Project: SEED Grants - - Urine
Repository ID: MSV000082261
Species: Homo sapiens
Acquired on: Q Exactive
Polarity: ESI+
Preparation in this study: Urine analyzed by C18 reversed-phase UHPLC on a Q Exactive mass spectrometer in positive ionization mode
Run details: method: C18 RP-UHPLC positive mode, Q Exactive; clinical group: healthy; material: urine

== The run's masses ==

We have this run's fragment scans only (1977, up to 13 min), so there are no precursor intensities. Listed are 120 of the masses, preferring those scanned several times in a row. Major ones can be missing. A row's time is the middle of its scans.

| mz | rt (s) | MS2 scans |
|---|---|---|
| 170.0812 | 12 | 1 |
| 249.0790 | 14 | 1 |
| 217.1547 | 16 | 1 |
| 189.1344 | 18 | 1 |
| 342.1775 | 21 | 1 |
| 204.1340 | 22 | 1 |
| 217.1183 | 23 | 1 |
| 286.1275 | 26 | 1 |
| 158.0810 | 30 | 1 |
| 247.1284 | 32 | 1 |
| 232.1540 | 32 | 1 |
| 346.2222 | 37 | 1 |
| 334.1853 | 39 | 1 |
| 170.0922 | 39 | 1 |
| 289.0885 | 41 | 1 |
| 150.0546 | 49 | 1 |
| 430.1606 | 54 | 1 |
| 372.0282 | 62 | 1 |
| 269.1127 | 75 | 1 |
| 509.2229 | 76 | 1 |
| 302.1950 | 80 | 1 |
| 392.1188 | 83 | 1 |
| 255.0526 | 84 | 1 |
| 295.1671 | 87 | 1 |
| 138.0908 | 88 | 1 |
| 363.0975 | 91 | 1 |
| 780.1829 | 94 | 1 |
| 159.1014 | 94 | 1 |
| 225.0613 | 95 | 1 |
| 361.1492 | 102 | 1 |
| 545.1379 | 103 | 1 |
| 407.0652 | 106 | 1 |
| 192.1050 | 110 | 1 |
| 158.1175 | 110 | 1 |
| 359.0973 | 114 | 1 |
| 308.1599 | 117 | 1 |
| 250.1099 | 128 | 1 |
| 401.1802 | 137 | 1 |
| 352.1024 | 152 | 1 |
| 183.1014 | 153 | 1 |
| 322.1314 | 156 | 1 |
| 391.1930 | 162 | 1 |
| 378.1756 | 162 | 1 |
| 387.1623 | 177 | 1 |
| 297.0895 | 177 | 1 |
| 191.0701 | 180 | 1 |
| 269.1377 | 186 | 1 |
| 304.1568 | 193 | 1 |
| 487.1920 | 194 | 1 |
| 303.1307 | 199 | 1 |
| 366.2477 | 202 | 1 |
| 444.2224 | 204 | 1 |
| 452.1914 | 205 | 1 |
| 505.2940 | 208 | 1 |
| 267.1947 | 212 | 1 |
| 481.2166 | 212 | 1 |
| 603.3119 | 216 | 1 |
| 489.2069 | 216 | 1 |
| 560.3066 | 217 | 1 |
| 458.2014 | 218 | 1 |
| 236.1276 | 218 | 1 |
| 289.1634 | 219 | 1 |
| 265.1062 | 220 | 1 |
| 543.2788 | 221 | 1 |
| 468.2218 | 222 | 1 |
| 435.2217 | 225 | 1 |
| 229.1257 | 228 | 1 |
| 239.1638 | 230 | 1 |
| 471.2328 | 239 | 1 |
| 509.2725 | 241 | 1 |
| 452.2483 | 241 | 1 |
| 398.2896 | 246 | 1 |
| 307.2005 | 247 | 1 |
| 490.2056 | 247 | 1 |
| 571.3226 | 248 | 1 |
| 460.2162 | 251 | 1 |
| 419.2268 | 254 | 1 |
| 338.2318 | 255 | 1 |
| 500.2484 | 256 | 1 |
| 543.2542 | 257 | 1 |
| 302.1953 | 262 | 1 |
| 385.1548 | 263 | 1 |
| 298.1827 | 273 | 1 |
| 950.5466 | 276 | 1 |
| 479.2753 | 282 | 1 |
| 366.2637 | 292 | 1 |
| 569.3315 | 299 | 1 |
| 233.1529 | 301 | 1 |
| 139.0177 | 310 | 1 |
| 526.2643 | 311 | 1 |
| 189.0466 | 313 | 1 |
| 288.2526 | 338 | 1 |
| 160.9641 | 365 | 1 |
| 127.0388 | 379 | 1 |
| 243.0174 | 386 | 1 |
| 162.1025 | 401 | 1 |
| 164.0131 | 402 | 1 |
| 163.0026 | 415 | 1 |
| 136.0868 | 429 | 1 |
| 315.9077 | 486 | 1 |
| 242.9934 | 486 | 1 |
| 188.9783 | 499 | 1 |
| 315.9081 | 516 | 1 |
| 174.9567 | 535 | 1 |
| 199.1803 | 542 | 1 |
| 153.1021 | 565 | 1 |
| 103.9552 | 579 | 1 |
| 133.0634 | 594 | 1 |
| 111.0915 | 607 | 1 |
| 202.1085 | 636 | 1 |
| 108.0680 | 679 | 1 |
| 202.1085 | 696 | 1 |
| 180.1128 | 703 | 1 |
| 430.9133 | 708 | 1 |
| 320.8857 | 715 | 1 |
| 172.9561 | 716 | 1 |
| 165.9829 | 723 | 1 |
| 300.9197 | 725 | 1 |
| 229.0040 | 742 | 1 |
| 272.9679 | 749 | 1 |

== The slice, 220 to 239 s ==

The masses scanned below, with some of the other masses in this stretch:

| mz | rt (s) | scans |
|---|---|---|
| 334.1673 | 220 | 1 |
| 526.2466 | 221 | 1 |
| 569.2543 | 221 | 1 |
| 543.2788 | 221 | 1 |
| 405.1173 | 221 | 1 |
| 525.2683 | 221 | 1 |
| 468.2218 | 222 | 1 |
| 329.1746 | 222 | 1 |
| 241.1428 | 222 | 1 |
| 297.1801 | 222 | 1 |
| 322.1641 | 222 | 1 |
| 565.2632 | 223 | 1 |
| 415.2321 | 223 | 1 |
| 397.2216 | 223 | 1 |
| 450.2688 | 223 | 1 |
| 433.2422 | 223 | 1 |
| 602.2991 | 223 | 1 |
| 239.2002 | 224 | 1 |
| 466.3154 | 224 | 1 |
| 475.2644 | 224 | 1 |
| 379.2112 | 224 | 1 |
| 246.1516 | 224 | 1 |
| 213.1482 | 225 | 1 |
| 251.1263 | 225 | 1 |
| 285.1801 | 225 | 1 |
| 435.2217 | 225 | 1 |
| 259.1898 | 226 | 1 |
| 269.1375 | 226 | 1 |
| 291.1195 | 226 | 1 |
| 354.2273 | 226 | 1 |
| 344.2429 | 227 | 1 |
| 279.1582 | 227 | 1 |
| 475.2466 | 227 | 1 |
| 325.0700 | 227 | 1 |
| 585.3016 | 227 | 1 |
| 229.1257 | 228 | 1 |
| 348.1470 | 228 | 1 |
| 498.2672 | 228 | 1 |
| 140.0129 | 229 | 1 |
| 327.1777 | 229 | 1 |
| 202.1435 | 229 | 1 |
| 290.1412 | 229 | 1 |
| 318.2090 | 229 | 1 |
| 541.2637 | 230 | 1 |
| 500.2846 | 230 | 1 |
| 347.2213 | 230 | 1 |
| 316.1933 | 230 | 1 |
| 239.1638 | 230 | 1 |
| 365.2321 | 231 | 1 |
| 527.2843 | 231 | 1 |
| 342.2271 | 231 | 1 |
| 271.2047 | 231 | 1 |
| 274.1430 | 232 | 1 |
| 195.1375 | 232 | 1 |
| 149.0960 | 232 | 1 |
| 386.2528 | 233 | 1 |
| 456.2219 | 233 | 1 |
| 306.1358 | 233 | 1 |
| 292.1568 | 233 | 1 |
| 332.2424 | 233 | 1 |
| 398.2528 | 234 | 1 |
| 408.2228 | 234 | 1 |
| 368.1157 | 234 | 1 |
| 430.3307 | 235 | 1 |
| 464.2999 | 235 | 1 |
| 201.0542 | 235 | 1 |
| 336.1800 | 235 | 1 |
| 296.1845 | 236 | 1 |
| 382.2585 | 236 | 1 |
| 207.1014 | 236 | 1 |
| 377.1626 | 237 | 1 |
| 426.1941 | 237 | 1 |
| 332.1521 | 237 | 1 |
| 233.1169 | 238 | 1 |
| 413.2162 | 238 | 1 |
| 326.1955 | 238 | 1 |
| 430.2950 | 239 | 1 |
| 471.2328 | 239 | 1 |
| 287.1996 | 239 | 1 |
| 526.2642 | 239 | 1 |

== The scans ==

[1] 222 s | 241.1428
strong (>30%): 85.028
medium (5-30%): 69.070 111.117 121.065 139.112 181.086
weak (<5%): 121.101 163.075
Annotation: C13H21O4+; most likely C13H20O4 as [M+H]+. No structure assigned.
Annotated peaks:
- m/z 181.086 C10H13O3+ (loss of C3H8O)
- m/z 139.112 C9H15O+ (loss of C4H6O3)
- m/z 121.065 C8H9O+ (loss of C5H12O3)
- m/z 111.117 C8H15+ (loss of C5H6O4)
- m/z 85.028 C4H5O2+ (loss of C9H16O2)
- m/z 69.070 C5H9+ (loss of C8H12O4)

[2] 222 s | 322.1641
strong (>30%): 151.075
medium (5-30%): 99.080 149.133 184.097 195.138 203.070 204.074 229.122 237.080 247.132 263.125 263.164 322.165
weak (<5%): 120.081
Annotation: Composition C17H24NO5+; not identified further. Class: Carboxylic acids and derivatives.
Annotated peaks:
- m/z 322.165 C17H24NO5+ precursor
- m/z 263.164 C16H23O3+ (loss of CHNO2)
- m/z 247.132 C15H19O3+ (loss of C2H5NO2)
- m/z 229.122 C15H17O2+ (loss of C2H7NO3)
- m/z 203.070 C12H11O3+ (loss of C5H13NO2)
- m/z 195.138 C12H19O2+ (loss of C5H5NO3)
- m/z 184.097 C9H14NO3+ (loss of C8H10O2)
- m/z 151.075 C9H11O2+ (loss of C8H13NO3)
- m/z 149.133 C11H17+ (loss of C6H7NO5)
- m/z 120.081 C8H10N+
- m/z 99.080 C6H11O+

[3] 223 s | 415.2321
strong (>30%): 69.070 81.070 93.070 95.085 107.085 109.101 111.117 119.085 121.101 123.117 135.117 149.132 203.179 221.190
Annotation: Composition C21H35O8+; not identified further.
Annotated peaks:
- m/z 221.190 C15H25O+ (loss of C6H10O7)
- m/z 203.179 C15H23+
- m/z 149.132 C11H17+
- m/z 135.117 C10H15+
- m/z 123.117 C9H15+
- m/z 121.101 C9H13+
- m/z 119.085 C9H11+
- m/z 111.117 C8H15+
- m/z 109.101 C8H13+
- m/z 107.085 C8H11+
- m/z 95.085 C7H11+
- m/z 93.070 C7H9+
- m/z 81.070 C6H9+
- m/z 69.070 C5H9+

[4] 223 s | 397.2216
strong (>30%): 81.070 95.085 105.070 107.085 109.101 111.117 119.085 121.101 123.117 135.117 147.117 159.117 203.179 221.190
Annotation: Composition C21H33O7+; not identified further.
Annotated peaks:
- m/z 221.190 C15H25O+ (loss of C6H8O6)
- m/z 203.179 C15H23+ (loss of C6H10O7)
- m/z 159.117 C12H15+
- m/z 147.117 C11H15+
- m/z 135.117 C10H15+
- m/z 123.117 C9H15+
- m/z 121.101 C9H13+
- m/z 119.085 C9H11+
- m/z 111.117 C8H15+
- m/z 109.101 C8H13+
- m/z 107.085 C8H11+
- m/z 105.070 C8H9+
- m/z 95.085 C7H11+
- m/z 81.070 C6H9+

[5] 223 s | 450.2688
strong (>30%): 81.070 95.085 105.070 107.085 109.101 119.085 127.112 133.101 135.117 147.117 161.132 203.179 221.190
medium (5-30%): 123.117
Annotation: C21H40NO9+; most likely C21H36O9 as [M+NH4]+. No structure assigned.
Annotated peaks:
- m/z 221.190 C15H25O+
- m/z 203.179 C15H23+
- m/z 161.132 C12H17+
- m/z 147.117 C11H15+
- m/z 135.117 C10H15+
- m/z 133.101 C10H13+
- m/z 127.112 C8H15O+
- m/z 123.117 C9H15+
- m/z 119.085 C9H11+
- m/z 109.101 C8H13+
- m/z 107.085 C8H11+
- m/z 105.070 C8H9+
- m/z 95.085 C7H11+
- m/z 81.070 C6H9+

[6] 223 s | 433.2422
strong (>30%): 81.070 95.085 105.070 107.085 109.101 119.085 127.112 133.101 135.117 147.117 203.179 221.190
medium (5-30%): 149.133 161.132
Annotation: Elutes with scan 5, and together they fit one molecule, C21H36O9, as [M+NH4]+ there and [M+H]+ here. The ion is then C21H37O9+.
Annotated peaks:
- m/z 221.190 C15H25O+
- m/z 203.179 C15H23+
- m/z 161.132 C12H17+
- m/z 149.133 C11H17+
- m/z 147.117 C11H15+
- m/z 135.117 C10H15+
- m/z 133.101 C10H13+
- m/z 127.112 C8H15O+
- m/z 119.085 C9H11+
- m/z 109.101 C8H13+
- m/z 107.085 C8H11+
- m/z 105.070 C8H9+
- m/z 95.085 C7H11+
- m/z 81.070 C6H9+

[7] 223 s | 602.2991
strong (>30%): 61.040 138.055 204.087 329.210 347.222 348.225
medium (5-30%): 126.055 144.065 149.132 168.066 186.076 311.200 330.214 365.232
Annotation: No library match. No formula scored well. Low-mass fragments fit 168.066 C8H10NO3+, 149.132 C11H17+, 144.065 C6H10NO3+, 138.055 C7H8NO2+, 126.055 C6H8NO2+.

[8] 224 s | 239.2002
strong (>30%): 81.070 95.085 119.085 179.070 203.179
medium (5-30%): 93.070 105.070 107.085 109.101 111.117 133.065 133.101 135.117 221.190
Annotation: Composition C15H27O2+; not identified further.
Annotated peaks:
- m/z 221.190 C15H25O+ (loss of H2O)
- m/z 203.179 C15H23+ (loss of 2 H2O)
- m/z 135.117 C10H15+ (loss of C5H12O2)
- m/z 119.085 C9H11+
- m/z 111.117 C8H15+ (loss of C7H12O2)
- m/z 109.101 C8H13+ (loss of C7H14O2)
- m/z 107.085 C8H11+ (loss of C7H16O2)
- m/z 105.070 C8H9+
- m/z 95.085 C7H11+ (loss of C8H16O2)
- m/z 93.070 C7H9+ (loss of C8H18O2)
- m/z 81.070 C6H9+ (loss of C9H18O2)

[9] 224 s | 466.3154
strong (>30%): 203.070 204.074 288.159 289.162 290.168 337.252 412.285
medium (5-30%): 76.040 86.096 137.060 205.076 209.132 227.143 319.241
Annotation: Composition C26H44NO6+; not identified further. Class: Steroids and steroid derivatives. A better scan would help confirm this.
Annotated peaks:
- m/z 412.285 C26H38NO3+ (loss of 3 H2O)
- m/z 337.252 C24H33O+
- m/z 319.241 C24H31+
- m/z 227.143 C16H19O+
- m/z 209.132 C16H17+
- m/z 203.070 C12H11O3+
- m/z 137.060 C8H9O2+
- m/z 86.096 C5H12N+
- m/z 76.040 C2H6NO2+

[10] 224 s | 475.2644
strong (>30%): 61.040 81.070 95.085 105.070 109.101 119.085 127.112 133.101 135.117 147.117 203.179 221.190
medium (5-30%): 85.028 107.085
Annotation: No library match. Tentative formulas, best first: C22H39N2O9+ 0.64. Assuming C22H39N2O9+: fragments: 221.190 C15H25O+, 203.179 C15H23+, 147.117 C11H15+, 135.117 C10H15+, 133.101 C10H13+, 127.112 C8H15O+, 119.085 C9H11+, 109.101 C8H13+, 107.085 C8H11+, 105.070 C8H9+, 95.085 C7H11+, 85.028 C4H5O2+, 81.070 C6H9+.

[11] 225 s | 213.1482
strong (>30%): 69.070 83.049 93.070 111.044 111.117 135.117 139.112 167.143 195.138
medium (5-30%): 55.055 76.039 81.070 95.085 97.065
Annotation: C12H21O3+; most likely C12H20O3 as [M+H]+. No structure assigned.
Chance of each structure for C12H20O3 [M+H]+:
- Dihydrojasmonic Acid, CCCCCC1C(=O)CCC1CC(=O)O, p=0.47
- other, p=0.53
Annotated peaks:
- m/z 195.138 C12H19O2+ (loss of H2O)
- m/z 167.143 C11H19O+ (loss of CH2O2)
- m/z 139.112 C9H15O+ (loss of C3H6O2)
- m/z 135.117 C10H15+ (loss of C2H6O3)
- m/z 111.117 C8H15+ (loss of C4H6O3)
- m/z 111.044 C6H7O2+ (loss of C6H14O)
- m/z 97.065 C6H9O+ (loss of C6H12O2)
- m/z 95.085 C7H11+ (loss of C5H10O3)
- m/z 93.070 C7H9+ (loss of C5H12O3)
- m/z 83.049 C5H7O+ (loss of C7H14O2)
- m/z 81.070 C6H9+ (loss of C6H12O3)
- m/z 69.070 C5H9+ (loss of C7H12O3)
- m/z 55.055 C4H7+ (loss of C8H14O3)

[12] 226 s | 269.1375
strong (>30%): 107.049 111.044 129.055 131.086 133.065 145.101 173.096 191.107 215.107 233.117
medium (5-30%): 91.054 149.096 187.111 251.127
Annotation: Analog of Verrucarol (CC1=CC2OC3CC(O)C(C)(C2(CO)CC1)C31CO1); mass difference +1.9793, +O -CH2. Ion C14H21O5+, neutral C14H20O5. The scaffold is a hypothesis.
Annotated peaks:
- m/z 233.117 C14H17O3+ (loss of 2 H2O)
- m/z 215.107 C14H15O2+ (loss of 3 H2O)
- m/z 191.107 C12H15O2+ (loss of C2H6O3)
- m/z 187.111 C13H15O+
- m/z 173.096 C12H13O+
- m/z 149.096 C10H13O+ (loss of C4H8O4)
- m/z 145.101 C11H13+ (loss of C3H8O5)
- m/z 133.065 C9H9O+ (loss of C5H12O4)
- m/z 131.086 C10H11+ (loss of C4H10O5)
- m/z 129.055 C6H9O3+ (loss of C8H12O2)
- m/z 111.044 C6H7O2+ (loss of C8H14O3)
- m/z 107.049 C7H7O+ (loss of C7H14O4)
- m/z 91.054 C7H7+ (loss of C7H14O5)

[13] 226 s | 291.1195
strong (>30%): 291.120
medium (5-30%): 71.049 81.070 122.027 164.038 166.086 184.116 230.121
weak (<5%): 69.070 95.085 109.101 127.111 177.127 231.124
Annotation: Ion formula probably C14H20NaO5+. Another ion of the same compound would help confirm this.

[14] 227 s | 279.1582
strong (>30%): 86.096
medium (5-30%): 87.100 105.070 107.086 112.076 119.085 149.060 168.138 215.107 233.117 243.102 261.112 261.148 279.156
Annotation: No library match. No formula scored well. Low-mass fragments fit 119.085 C9H11+, 112.076 C6H10NO+, 107.086 C8H11+, 105.070 C8H9+, 86.096 C5H12N+.

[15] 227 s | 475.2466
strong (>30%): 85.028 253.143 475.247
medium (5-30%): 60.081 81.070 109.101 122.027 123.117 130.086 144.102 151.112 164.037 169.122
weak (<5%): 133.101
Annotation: C22H39N2O7S+; most likely C22H38N2O7S as [M+H]+. No structure assigned.
Chance of each structure for C22H38N2O7S [M+H]+:
- CCCCCC=CC(CC(=O)OC(CC(=O)[O-])C[N+](C)(C)C)SCC(NC(C)=O)C(=O)O (in silico), p=0.15
- other, p=0.85
Annotated peaks:
- m/z 475.247 C22H39N2O7S+ precursor
- m/z 253.143 C14H21O4+
- m/z 169.122 C10H17O2+
- m/z 164.037 C5H10NO3S+
- m/z 151.112 C10H15O+
- m/z 144.102 C7H14NO2+
- m/z 133.101 C10H13+
- m/z 130.086 C6H12NO2+
- m/z 123.117 C9H15+
- m/z 122.027 C3H8NO2S+
- m/z 109.101 C8H13+
- m/z 85.028 C4H5O2+
- m/z 81.070 C6H9+
- m/z 60.081 C3H10N+

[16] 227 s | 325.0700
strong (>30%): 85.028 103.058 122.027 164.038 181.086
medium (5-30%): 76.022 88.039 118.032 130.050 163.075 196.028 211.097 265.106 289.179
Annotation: Tentatively CSCCCCNC(=S)SCC(NC(C)=O)C(=O)O (C11H20N2O3S3, [M+H]+). Class: Carboxylic acids and derivatives. A better scan would help confirm this.
Chance of each structure for C11H20N2O3S3 [M+H]+:
- CSCCCCNC(=S)SCC(NC(C)=O)C(=O)O, p=0.57
- other, p=0.43
Annotated peaks:
- m/z 196.028 C6H14NS3+ (loss of C5H7NO3)
- m/z 164.038 C5H10NO3S+ (loss of C6H11NS2)
- m/z 163.075 C10H11O2+
- m/z 130.050 C5H8NO3+ (loss of C6H13NS3)
- m/z 122.027 C3H8NO2S+
- m/z 118.032 C4H8NOS+
- m/z 103.058 C5H11S+
- m/z 88.039 C3H6NO2+
- m/z 85.028 C4H5O2+
- m/z 76.022 C2H6NS+

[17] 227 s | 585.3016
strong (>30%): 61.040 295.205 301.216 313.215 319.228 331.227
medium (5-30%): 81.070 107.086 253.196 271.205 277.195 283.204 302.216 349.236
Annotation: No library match. Tentative formulas, best first: C28H45N2O11+ 0.22. Low-mass fragments fit 107.086 C8H11+, 81.070 C6H9+.

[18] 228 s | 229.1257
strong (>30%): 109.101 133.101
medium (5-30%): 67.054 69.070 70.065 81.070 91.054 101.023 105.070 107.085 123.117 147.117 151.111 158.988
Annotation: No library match. No formula scored well. Low-mass fragments fit 151.111 C10H15O+, 123.117 C9H15+, 109.101 C8H13+, 107.085 C8H11+, 81.070 C6H9+, 70.065 C4H8N+, 69.070 C5H9+, 67.054 C5H7+.

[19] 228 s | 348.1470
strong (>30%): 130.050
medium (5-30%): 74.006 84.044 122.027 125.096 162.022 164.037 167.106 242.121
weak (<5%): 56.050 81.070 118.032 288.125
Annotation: Ion formula probably C15H26NO6S+. Another ion of the same compound would help confirm this.
Annotated peaks:
- m/z 242.121 C12H20NO2S+ (loss of C3H6O4)
- m/z 167.106 C10H15O2+ (loss of C5H11NO4S)
- m/z 164.037 C5H10NO3S+ (loss of C10H16O3)
- m/z 162.022 C5H8NO3S+ (loss of C10H18O3)
- m/z 130.050 C5H8NO3+
- m/z 125.096 C8H13O+
- m/z 122.027 C3H8NO2S+
- m/z 84.044 C4H6NO+
- m/z 74.006 C2H4NS+

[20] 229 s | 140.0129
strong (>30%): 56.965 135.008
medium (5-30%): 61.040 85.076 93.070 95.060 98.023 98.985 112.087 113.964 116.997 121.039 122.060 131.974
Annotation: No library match. No formula scored well.

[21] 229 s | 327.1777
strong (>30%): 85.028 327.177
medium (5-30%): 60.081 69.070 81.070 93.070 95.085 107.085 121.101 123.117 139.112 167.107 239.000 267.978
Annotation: Ion formula probably C15H28NaO6+. Another ion of the same compound would help confirm this.
Annotated peaks:
- m/z 327.177 C15H28NaO6+ precursor
- m/z 167.107 C10H15O2+
- m/z 139.112 C9H15O+ (loss of C6H13NaO5)
- m/z 123.117 C9H15+
- m/z 121.101 C9H13+
- m/z 107.085 C8H11+
- m/z 95.085 C7H11+
- m/z 93.070 C7H9+
- m/z 85.028 C4H5O2+
- m/z 81.070 C6H9+
- m/z 69.070 C5H9+

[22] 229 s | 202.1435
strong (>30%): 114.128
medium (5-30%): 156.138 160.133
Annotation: Likely N-Acetylaminooctanoic acid, CCCCCCC(NC(C)=O)C(=O)O (C10H19NO3, [M+H]+). Class: Carboxylic acids and derivatives.
Chance of each structure for C10H19NO3 [M+H]+:
- N-Acetylaminooctanoic acid, CCCCCCC(NC(C)=O)C(=O)O, p=0.73
- other, p=0.27
Annotated peaks:
- m/z 160.133 C8H18NO2+ (loss of C2H2O)
- m/z 156.138 C9H18NO+ (loss of CH2O2)
- m/z 114.128 C7H16N+ (loss of C3H4O3)

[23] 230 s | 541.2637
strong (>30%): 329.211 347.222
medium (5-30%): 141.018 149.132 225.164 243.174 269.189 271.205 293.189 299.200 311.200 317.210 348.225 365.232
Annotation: Tentatively CC12CCC(OC3OC(C(=O)O)C(O)C(O)C3O)CC1CCC1C2C(=O)CC2(C)C1CCC2(O)C(=O)CO or a related isomer (C27H40O11, [M+H]+). Class: Steroids and steroid derivatives.
Chance of each structure for C27H40O11 [M+H]+:
- CC12CCC(OC3OC(C(=O)O)C(O)C(O)C3O)CC1CCC1C2C(=O)CC2(C)C1CCC2(O)C(=O)CO, p=0.33
- CC12CCC(O)CC1CCC1C2C(=O)CC2(C)C1CCC2(O)C(=O)COC1OC(C(=O)O)C(O)C(O)C1O, p=0.23
- other, p=0.44
Annotated peaks:
- m/z 365.232 C21H33O5+ (loss of C6H8O6)
- m/z 347.222 C21H31O4+ (loss of C6H10O7)
- m/z 329.211 C21H29O3+
- m/z 317.210 C20H29O3+
- m/z 311.200 C21H27O2+
- m/z 299.200 C20H27O2+
- m/z 293.189 C21H25O+
- m/z 271.205 C19H27O+
- m/z 269.189 C19H25O+
- m/z 243.174 C17H23O+
- m/z 225.164 C17H21+
- m/z 149.132 C11H17+
- m/z 141.018 C6H5O4+

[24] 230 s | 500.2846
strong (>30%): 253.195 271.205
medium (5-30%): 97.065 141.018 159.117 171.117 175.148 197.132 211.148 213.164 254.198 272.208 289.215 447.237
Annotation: Tentatively 11-beta-hydroxyandrosterone-3-glucuronide, CC12CC(O)C3C(CCC4CC(OC5OC(C(=O)O)C(O)C(O)C5O)CCC43C)C1CCC2=O or a related isomer (C25H38O9, [M+NH4]+). Class: Steroids and steroid derivatives.
Chance of each structure for C25H38O9 [M+NH4]+:
- 11-beta-hydroxyandrosterone-3-glucuronide, CC12CC(O)C3C(CCC4CC(OC5OC(C(=O)O)C(O)C(O)C5O)CCC43C)C1CCC2=O, p=0.41
- CC12CCC3C(CCC4CC(OC5OC(C(=O)O)C(O)C(O)C5O)CC(O)C43C)C1CCC2=O, p=0.07
- other, p=0.52
Annotated peaks:
- m/z 447.237 C25H35O7+ (loss of 2 H2O + NH3)
- m/z 289.215 C19H29O2+
- m/z 271.205 C19H27O+
- m/z 253.195 C19H25+
- m/z 213.164 C16H21+
- m/z 211.148 C16H19+
- m/z 197.132 C15H17+
- m/z 175.148 C13H19+
- m/z 171.117 C13H15+
- m/z 159.117 C12H15+
- m/z 141.018 C6H5O4+
- m/z 97.065 C6H9O+

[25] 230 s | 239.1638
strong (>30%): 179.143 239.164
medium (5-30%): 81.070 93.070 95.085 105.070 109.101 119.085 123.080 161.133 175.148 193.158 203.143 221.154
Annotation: Composition C14H23O3+; not identified further.
Annotated peaks:
- m/z 239.164 C14H23O3+ precursor
- m/z 221.154 C14H21O2+ (loss of H2O)
- m/z 203.143 C14H19O+ (loss of 2 H2O)
- m/z 193.158 C13H21O+ (loss of CH2O2)
- m/z 179.143 C12H19O+ (loss of C2H4O2)
- m/z 175.148 C13H19+ (loss of CH2O2 + H2O)
- m/z 161.133 C12H17+ (loss of C2H6O3)
- m/z 123.080 C8H11O+ (loss of C6H12O2)
- m/z 119.085 C9H11+ (loss of C5H12O3)
- m/z 109.101 C8H13+ (loss of C6H10O3)
- m/z 105.070 C8H9+ (loss of C6H14O3)
- m/z 95.085 C7H11+ (loss of C7H12O3)
- m/z 93.070 C7H9+ (loss of C7H14O3)
- m/z 81.070 C6H9+ (loss of C8H14O3)

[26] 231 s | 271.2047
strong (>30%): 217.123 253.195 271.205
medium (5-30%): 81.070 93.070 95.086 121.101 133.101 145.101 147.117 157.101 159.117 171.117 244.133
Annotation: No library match. No formula scored well. Losses from the precursor: H2O to 253.195. Low-mass fragments fit 171.117 C13H15+, 159.117 C12H15+, 157.101 C12H13+, 147.117 C11H15+, 145.101 C11H13+, 133.101 C10H13+, 121.101 C9H13+, 95.086 C7H11+, 93.070 C7H9+, 81.070 C6H9+.

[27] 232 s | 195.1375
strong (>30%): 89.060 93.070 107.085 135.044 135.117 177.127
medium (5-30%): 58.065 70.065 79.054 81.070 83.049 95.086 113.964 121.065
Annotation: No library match. No formula scored well. Losses from the precursor: H2O to 177.127, C2H4O2 to 135.117. Low-mass fragments fit 135.117 C10H15+, 121.065 C8H9O+, 107.085 C8H11+, 95.086 C7H11+, 93.070 C7H9+, 89.060 C4H9O2+, 83.049 C5H7O+, 81.070 C6H9+, 79.054 C6H7+, 58.065 C3H8N+.

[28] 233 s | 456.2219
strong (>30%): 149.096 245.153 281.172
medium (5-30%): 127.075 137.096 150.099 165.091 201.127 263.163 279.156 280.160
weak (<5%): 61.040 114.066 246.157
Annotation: C22H34NO9+; most likely C22H30O9 as [M+NH4]+. No structure assigned. Class: Organooxygen compounds.
Annotated peaks:
- m/z 263.163 C16H23O3+ (loss of C6H11NO6)
- m/z 245.153 C16H21O2+
- m/z 201.127 C14H17O+
- m/z 165.091 C10H13O2+
- m/z 149.096 C10H13O+
- m/z 137.096 C9H13O+
- m/z 127.075 C7H11O2+

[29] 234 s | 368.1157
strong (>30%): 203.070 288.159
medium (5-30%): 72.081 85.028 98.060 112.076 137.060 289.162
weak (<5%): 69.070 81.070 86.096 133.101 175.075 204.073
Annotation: C17H22NO6S+; most likely C17H21NO6S as [M+H]+. No structure assigned.
Chance of each structure for C17H21NO6S [M+H]+:
- COc1cc(C=CC=CC(=O)N2CCCCC2)ccc1OS(=O)(=O)O (in silico), p=0.21
- other, p=0.79
Annotated peaks:
- m/z 288.159 C17H22NO3+ (loss of SO3)
- m/z 203.070 C12H11O3+ (loss of C5H11NO3S)
- m/z 175.075 C11H11O2+ (loss of C6H11NO4S)
- m/z 137.060 C8H9O2+
- m/z 112.076 C6H10NO+
- m/z 98.060 C5H8NO+
- m/z 85.028 C4H5O2+
- m/z 72.081 C4H10N+
- m/z 69.070 C5H9+

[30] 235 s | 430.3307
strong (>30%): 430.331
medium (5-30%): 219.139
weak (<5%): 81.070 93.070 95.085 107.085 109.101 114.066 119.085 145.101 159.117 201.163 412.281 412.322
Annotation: Composition C27H44NO3+; not identified further.
Annotated peaks:
- m/z 430.331 C27H44NO3+ precursor
- m/z 412.322 C27H42NO2+ (loss of H2O)
- m/z 219.139 C14H19O2+
- m/z 201.163 C15H21+
- m/z 159.117 C12H15+
- m/z 145.101 C11H13+
- m/z 119.085 C9H11+
- m/z 109.101 C8H13+
- m/z 107.085 C8H11+
- m/z 95.085 C7H11+
- m/z 93.070 C7H9+
- m/z 81.070 C6H9+

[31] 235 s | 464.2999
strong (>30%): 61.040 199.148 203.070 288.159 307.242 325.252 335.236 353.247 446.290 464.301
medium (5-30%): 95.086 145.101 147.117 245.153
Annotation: Composition C26H42NO6+; not identified further. Class: Steroids and steroid derivatives.
Annotated peaks:
- m/z 464.301 C26H42NO6+ precursor
- m/z 446.290 C26H40NO5+ (loss of H2O)
- m/z 353.247 C24H33O2+
- m/z 335.236 C24H31O+
- m/z 325.252 C23H33O+ (loss of C3H9NO5)
- m/z 307.242 C23H31+
- m/z 288.159 C17H22NO3+ (loss of C9H20O3)
- m/z 245.153 C16H21O2+
- m/z 203.070 C12H11O3+
- m/z 199.148 C15H19+
- m/z 147.117 C11H15+
- m/z 145.101 C11H13+
- m/z 95.086 C7H11+

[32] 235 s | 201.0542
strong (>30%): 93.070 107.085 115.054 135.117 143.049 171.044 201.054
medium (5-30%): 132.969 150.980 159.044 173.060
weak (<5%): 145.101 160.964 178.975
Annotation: Composition C12H9O3+; not identified further.
Annotated peaks:
- m/z 201.054 C12H9O3+ precursor
- m/z 173.060 C11H9O2+ (loss of CO)
- m/z 171.044 C11H7O2+ (loss of CH2O)
- m/z 159.044 C10H7O2+ (loss of C2H2O)
- m/z 143.049 C10H7O+ (loss of C2H2O2)
- m/z 115.054 C9H7+ (loss of C3H2O3)

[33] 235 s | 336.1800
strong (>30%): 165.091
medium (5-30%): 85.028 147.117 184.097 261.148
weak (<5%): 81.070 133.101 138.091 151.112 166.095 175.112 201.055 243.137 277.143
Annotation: Composition C18H26NO5+; not identified further. Class: Carboxylic acids and derivatives.
Annotated peaks:
- m/z 261.148 C16H21O3+ (loss of C2H5NO2)
- m/z 184.097 C9H14NO3+ (loss of C9H12O2)
- m/z 165.091 C10H13O2+ (loss of C8H13NO3)
- m/z 147.117 C11H15+ (loss of C7H11NO5)
- m/z 85.028 C4H5O2+

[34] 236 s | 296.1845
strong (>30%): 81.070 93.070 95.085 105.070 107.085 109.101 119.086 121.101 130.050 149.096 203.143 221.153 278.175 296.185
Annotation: Ion formula probably C16H26NO4+. A better scan would help confirm this.
Annotated peaks:
- m/z 296.185 C16H26NO4+ precursor
- m/z 278.175 C16H24NO3+ (loss of H2O)
- m/z 221.153 C14H21O2+ (loss of C2H5NO2)
- m/z 203.143 C14H19O+ (loss of C2H7NO3)
- m/z 149.096 C10H13O+ (loss of C6H13NO3)
- m/z 130.050 C5H8NO3+ (loss of C11H18O)
- m/z 121.101 C9H13+ (loss of C7H13NO4)
- m/z 119.086 C9H11+ (loss of C7H15NO4)
- m/z 109.101 C8H13+ (loss of C8H13NO4)
- m/z 107.085 C8H11+ (loss of C8H15NO4)
- m/z 105.070 C8H9+ (loss of C8H17NO4)
- m/z 95.085 C7H11+
- m/z 93.070 C7H9+
- m/z 81.070 C6H9+

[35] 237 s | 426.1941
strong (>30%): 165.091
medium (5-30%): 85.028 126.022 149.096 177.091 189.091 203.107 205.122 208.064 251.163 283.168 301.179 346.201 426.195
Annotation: Composition C21H32NO6S+; not identified further.
Annotated peaks:
- m/z 426.195 C21H32NO6S+ precursor
- m/z 346.201 C20H28NO4+ (loss of CH4O2S)
- m/z 301.179 C19H25O3+ (loss of C2H7NO3S)
- m/z 283.168 C19H23O2+
- m/z 208.064 C7H14NO4S+
- m/z 205.122 C13H17O2+
- m/z 203.107 C13H15O2+
- m/z 189.091 C12H13O2+
- m/z 177.091 C11H13O2+
- m/z 165.091 C10H13O2+
- m/z 149.096 C10H13O+
- m/z 126.022 C2H8NO3S+
- m/z 85.028 C4H5O2+

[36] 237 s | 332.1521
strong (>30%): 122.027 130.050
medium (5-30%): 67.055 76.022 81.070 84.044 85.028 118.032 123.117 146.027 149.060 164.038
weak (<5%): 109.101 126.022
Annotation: C15H26NO5S+; most likely C15H25NO5S as [M+H]+. No structure assigned. Class: Carboxylic acids and derivatives.
Annotated peaks:
- m/z 164.038 C5H10NO3S+ (loss of C10H16O2)
- m/z 149.060 C9H9O2+
- m/z 146.027 C5H8NO2S+ (loss of C10H18O3)
- m/z 130.050 C5H8NO3+
- m/z 126.022 C2H8NO3S+
- m/z 123.117 C9H15+
- m/z 122.027 C3H8NO2S+
- m/z 118.032 C4H8NOS+
- m/z 109.101 C8H13+
- m/z 85.028 C4H5O2+
- m/z 84.044 C4H6NO+
- m/z 81.070 C6H9+
- m/z 76.022 C2H6NS+
- m/z 67.055 C5H7+

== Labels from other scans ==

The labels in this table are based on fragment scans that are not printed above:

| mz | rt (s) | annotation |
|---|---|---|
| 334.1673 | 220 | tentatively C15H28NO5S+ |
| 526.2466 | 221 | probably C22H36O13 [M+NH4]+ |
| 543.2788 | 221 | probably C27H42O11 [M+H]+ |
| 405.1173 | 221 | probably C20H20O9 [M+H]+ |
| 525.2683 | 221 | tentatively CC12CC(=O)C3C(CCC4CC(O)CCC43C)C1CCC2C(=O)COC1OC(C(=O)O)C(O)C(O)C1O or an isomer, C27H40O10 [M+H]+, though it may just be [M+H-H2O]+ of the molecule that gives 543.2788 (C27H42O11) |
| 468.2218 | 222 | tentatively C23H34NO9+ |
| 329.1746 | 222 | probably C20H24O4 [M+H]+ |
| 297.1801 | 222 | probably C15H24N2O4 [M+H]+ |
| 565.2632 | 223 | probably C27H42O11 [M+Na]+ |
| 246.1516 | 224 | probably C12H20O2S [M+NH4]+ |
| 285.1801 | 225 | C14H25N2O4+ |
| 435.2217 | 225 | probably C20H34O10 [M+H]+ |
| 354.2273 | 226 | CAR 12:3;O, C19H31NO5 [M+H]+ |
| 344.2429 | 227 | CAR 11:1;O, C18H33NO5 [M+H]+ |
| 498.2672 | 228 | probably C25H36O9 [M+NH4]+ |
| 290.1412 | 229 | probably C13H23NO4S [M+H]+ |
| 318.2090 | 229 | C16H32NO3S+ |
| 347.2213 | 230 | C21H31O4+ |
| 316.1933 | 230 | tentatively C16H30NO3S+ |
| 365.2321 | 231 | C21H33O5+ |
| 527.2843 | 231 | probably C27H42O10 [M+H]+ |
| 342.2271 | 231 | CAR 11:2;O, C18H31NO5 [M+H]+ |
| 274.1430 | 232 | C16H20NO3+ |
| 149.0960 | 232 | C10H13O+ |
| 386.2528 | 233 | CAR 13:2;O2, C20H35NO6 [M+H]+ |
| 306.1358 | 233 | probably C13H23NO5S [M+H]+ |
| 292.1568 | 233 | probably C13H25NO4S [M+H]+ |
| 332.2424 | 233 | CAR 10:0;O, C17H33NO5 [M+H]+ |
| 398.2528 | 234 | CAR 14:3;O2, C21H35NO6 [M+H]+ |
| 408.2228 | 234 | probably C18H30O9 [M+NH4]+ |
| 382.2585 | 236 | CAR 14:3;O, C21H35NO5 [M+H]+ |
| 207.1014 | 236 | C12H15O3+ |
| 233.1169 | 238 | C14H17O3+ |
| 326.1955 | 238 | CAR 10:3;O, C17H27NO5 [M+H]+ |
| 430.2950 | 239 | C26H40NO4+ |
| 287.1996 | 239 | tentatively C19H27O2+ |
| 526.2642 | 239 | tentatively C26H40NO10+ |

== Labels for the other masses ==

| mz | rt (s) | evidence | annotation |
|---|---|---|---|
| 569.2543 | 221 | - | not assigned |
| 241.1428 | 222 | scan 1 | probably C13H20O4 [M+H]+ |
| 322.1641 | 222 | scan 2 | C17H24NO5+ |
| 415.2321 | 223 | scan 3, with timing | probably [M+H-H2O]+ of the molecule that gives 433.2422 (C21H36O9) |
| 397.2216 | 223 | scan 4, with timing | probably [M+H-2H2O]+ of the molecule that gives 433.2422 (C21H36O9) |
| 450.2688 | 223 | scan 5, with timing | probably [M+NH4]+ of the molecule that gives 433.2422 (C21H36O9) |
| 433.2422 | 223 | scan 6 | probably C21H36O9 [M+H]+ |
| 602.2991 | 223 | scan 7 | not assigned |
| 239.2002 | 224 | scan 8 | C15H27O2+ |
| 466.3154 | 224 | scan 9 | probably C26H44NO6+ |
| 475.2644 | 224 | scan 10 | not assigned |
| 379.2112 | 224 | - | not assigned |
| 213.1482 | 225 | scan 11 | probably C12H20O3 [M+H]+ |
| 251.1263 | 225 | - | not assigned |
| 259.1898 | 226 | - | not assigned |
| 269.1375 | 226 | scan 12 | C14H21O5+ |
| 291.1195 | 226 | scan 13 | tentatively C14H20NaO5+ |
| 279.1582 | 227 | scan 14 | not assigned |
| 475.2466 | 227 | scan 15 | probably C22H38N2O7S [M+H]+ |
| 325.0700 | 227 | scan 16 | tentatively CSCCCCNC(=S)SCC(NC(C)=O)C(=O)O, C11H20N2O3S3 [M+H]+ |
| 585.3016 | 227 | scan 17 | not assigned |
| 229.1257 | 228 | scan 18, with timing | probably [M+H]+ of the molecule that gives 246.1516 (C12H20O2S) |
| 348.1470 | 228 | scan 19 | tentatively C15H26NO6S+ |
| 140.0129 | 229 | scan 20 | not assigned |
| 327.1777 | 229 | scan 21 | tentatively C15H28NaO6+ |
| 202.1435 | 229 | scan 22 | likely N-Acetylaminooctanoic acid, C10H19NO3 [M+H]+ |
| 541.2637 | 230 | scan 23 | tentatively CC12CCC(OC3OC(C(=O)O)C(O)C(O)C3O)CC1CCC1C2C(=O)CC2(C)C1CCC2(O)C(=O)CO or an isomer, C27H40O11 [M+H]+ |
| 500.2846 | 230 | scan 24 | tentatively 11-beta-hydroxyandrosterone-3-glucuronide or an isomer, C25H38O9 [M+NH4]+ |
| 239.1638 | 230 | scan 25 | C14H23O3+ |
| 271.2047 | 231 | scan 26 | not assigned |
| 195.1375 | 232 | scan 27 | not assigned |
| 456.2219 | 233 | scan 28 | probably C22H30O9 [M+NH4]+ |
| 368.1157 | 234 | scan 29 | probably C17H21NO6S [M+H]+ |
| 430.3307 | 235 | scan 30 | C27H44NO3+ |
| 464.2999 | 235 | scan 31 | C26H42NO6+ |
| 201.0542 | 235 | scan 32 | C12H9O3+ |
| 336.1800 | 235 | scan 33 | C18H26NO5+ |
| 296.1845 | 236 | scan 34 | tentatively C16H26NO4+ |
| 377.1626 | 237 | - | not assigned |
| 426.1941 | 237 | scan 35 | C21H32NO6S+ |
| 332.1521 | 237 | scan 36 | probably C15H25NO5S [M+H]+ |
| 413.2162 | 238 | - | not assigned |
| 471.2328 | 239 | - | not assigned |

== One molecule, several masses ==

- At 223 s, 4 masses probably come from one molecule, C21H36O9: 433.2422 [M+H]+, 450.2688 [M+NH4]+, 415.2321 [M+H-H2O]+ and 397.2216 [M+H-2H2O]+.
- At 224 s, 2 masses probably come from one molecule, C12H20O2S: 246.1516 [M+NH4]+ and 229.1257 [M+H]+.